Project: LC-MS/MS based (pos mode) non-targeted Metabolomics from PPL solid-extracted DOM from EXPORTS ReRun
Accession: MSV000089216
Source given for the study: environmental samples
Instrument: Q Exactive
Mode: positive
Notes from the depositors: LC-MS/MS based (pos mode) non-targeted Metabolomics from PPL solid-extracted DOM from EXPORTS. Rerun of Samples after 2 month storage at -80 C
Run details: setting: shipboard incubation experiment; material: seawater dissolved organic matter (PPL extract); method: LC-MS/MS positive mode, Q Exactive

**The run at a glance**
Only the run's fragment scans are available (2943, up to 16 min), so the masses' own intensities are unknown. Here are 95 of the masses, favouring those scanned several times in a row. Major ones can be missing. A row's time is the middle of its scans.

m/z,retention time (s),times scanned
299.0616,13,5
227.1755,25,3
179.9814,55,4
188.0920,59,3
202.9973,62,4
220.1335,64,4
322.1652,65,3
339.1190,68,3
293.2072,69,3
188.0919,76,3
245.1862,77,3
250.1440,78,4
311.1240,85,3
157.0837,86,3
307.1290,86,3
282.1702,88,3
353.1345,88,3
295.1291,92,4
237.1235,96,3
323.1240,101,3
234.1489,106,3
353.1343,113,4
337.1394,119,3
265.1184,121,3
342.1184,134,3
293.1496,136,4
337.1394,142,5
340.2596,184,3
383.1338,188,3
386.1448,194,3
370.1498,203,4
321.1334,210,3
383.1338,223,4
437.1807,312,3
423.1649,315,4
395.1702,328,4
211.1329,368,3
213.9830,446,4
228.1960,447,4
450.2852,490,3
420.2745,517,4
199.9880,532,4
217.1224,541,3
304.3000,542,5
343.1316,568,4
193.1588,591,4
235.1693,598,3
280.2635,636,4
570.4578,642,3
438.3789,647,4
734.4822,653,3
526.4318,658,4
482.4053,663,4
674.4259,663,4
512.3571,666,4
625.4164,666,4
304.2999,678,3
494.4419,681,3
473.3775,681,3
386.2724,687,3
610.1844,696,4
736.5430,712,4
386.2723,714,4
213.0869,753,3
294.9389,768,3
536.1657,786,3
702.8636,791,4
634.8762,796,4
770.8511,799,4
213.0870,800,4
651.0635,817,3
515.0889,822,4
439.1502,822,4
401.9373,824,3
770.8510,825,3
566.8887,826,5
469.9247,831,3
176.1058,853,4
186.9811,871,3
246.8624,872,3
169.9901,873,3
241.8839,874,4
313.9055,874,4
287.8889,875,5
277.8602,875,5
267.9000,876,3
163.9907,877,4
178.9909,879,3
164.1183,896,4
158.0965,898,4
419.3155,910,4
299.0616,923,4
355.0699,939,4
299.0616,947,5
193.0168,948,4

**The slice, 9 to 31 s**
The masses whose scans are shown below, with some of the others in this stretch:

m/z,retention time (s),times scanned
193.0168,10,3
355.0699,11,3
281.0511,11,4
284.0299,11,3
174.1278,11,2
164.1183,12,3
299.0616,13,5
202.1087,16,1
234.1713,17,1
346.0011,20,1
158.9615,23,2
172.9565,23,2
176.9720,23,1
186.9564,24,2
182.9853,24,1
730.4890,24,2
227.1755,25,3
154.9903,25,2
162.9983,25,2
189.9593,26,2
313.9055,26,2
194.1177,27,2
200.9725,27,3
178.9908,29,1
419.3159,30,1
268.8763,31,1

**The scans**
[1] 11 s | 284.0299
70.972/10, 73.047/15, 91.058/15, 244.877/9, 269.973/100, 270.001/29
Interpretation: Reads as inorganic or metal-containing ion. A better scan would help confirm this.

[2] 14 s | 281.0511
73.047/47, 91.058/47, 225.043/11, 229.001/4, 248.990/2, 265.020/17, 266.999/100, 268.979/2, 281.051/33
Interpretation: Reads as siloxane background ion.

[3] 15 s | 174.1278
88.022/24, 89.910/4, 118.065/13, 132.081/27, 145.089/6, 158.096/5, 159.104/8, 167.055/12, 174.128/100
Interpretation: Likely 2,2,4-Trimethyl-1,2-dihydroquinoline, CC1=CC(C)(C)Nc2ccccc21 or a close isomer (C12H15N, [M+H]+).
Chance of each structure for C12H15N [M+H]+:
2,2,4-Trimethyl-1,2-dihydroquinoline, CC1=CC(C)(C)Nc2ccccc21, p=42%
not listed, p=58%
Peak formulas, by exact mass:
118.065: C8H8N+ (loss of C4H8)
132.081: C9H10N+ (loss of C3H6)
145.089: C10H11N+•
158.096: C11H12N+ (loss of CH4)
159.104: C11H13N+•
174.128: C12H16N+ precursor

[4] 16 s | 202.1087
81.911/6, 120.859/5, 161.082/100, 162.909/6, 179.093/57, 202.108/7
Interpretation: The ion is C10H12N5+. A better scan would help confirm this.
Peak formulas, by exact mass:
161.082: C8H9N4+ (loss of C2H3N)
202.108: C10H12N5+ precursor

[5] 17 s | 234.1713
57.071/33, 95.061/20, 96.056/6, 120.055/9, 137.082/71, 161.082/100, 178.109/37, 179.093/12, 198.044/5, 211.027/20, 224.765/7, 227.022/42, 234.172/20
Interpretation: Ion C12H20N5+, likely [M+H]+ of C12H19N5; structure open.
Peak formulas, by exact mass:
57.071: C4H9+
95.061: C5H7N2+
96.056: C4H6N3+
120.055: C6H6N3+
137.082: C6H9N4+ (loss of C6H11N)
161.082: C8H9N4+ (loss of C4H11N)
178.109: C8H12N5+ (loss of C4H8)
234.172: C12H20N5+ precursor

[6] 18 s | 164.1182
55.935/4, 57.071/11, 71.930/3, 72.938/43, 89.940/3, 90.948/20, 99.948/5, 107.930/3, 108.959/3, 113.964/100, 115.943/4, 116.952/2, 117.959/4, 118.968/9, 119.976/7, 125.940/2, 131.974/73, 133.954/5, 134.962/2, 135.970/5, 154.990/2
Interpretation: The ion is C9H14N3+. A better scan would help confirm this. Much of the strong signal is not assigned to this ion.

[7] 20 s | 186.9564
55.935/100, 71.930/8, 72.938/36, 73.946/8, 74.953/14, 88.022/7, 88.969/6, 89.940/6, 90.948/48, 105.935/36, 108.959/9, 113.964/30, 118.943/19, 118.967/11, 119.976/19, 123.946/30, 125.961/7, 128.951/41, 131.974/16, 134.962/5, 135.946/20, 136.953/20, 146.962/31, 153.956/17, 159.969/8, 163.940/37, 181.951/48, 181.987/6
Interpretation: Reads as inorganic or metal-containing ion.

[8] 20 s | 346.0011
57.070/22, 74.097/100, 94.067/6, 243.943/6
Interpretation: Reads as inorganic or metal-containing ion. A better scan would help confirm this.

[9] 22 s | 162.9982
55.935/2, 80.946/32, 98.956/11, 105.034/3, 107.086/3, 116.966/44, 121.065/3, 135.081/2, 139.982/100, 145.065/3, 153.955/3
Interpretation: Reads as inorganic or metal-containing ion.

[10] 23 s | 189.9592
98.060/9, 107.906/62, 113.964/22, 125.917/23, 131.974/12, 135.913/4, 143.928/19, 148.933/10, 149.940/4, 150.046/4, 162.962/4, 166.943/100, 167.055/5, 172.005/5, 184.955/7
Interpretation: Reads as inorganic or metal-containing ion.

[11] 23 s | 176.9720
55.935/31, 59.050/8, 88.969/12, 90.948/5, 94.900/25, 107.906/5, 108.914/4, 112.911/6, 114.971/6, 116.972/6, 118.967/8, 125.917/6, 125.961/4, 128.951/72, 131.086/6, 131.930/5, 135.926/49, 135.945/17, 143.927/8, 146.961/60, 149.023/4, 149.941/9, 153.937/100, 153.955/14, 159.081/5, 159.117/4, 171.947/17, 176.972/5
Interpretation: Reads as inorganic or metal-containing ion.

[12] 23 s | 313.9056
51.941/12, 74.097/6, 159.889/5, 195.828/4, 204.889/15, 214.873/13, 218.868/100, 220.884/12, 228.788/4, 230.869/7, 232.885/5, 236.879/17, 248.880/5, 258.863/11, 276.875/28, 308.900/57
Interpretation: Reads as inorganic or metal-containing ion.

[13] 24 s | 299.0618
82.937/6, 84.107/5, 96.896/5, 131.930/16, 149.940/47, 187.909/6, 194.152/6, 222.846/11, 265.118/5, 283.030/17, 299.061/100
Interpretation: Reads as inorganic or metal-containing ion.

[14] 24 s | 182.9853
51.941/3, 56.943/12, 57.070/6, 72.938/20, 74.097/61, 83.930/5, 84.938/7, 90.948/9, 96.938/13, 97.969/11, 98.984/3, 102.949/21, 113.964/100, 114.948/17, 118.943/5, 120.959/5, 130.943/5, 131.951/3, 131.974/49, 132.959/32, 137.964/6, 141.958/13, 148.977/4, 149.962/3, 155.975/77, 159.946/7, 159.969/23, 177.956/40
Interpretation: Reads as inorganic or metal-containing ion.

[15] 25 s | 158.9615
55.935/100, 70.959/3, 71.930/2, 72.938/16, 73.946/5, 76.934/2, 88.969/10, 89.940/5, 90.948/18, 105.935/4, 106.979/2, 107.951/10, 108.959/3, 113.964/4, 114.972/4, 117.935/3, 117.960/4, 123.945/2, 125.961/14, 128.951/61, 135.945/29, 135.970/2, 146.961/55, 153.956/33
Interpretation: Reads as salt cluster ion.

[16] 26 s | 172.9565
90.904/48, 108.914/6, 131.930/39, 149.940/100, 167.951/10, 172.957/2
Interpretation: Reads as inorganic or metal-containing ion.

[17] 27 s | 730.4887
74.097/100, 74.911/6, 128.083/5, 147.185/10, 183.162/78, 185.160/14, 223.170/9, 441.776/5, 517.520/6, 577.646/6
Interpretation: Fragments with one fitting formula: 128.083 C5H10N3O+, 74.097 C4H12N+. Candidate ion formulas, none certain: C42H68NO9+, score 0.37.

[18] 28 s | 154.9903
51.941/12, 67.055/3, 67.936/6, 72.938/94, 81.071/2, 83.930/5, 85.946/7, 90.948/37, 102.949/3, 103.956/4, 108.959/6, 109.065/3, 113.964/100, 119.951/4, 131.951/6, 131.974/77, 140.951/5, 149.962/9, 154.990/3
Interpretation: Reads as inorganic or metal-containing ion.

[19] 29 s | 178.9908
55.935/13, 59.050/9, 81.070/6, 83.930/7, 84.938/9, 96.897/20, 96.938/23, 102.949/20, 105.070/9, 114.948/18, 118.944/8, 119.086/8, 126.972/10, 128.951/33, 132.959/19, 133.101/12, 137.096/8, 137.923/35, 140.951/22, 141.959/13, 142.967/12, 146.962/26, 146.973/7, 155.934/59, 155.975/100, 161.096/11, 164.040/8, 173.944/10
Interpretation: Reads as inorganic or metal-containing ion.

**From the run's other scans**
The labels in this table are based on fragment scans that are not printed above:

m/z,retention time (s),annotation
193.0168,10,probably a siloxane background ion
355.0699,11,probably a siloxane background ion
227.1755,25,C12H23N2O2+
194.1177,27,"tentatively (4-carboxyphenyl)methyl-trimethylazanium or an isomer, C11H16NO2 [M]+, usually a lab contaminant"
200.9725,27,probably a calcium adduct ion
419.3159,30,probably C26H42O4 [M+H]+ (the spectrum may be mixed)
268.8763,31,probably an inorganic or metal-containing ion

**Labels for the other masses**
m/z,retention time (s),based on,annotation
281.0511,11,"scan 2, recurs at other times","probably a siloxane background ion (perhaps background, or a peak's tail)"
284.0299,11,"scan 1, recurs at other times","probably an inorganic or metal-containing ion (perhaps background, or a peak's tail)"
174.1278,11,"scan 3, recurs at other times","likely 2,2,4-Trimethyl-1,2-dihydroquinoline or an isomer, C12H15N [M+H]+, usually a lab contaminant (perhaps background, or a peak's tail)"
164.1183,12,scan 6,probably C9H14N3+ (the spectrum may be mixed)
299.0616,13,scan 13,probably an inorganic or metal-containing ion
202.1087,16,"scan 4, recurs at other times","probably C10H12N5+ (perhaps background, or a peak's tail)"
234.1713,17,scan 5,probably C12H19N5 [M+H]+
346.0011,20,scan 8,probably an inorganic or metal-containing ion
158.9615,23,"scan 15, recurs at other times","probably a salt cluster ion (perhaps background, or a peak's tail)"
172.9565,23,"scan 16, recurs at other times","probably an inorganic or metal-containing ion (perhaps background, or a peak's tail)"
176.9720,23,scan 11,probably an inorganic or metal-containing ion
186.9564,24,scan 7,probably an inorganic or metal-containing ion
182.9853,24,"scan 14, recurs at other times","probably an inorganic or metal-containing ion (perhaps background, or a peak's tail)"
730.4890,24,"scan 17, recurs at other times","no label (perhaps background, or a peak's tail)"
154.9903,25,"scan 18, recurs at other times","probably an inorganic or metal-containing ion (perhaps background, or a peak's tail)"
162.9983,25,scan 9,probably an inorganic or metal-containing ion
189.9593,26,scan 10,probably an inorganic or metal-containing ion
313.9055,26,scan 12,probably an inorganic or metal-containing ion
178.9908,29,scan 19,probably an inorganic or metal-containing ion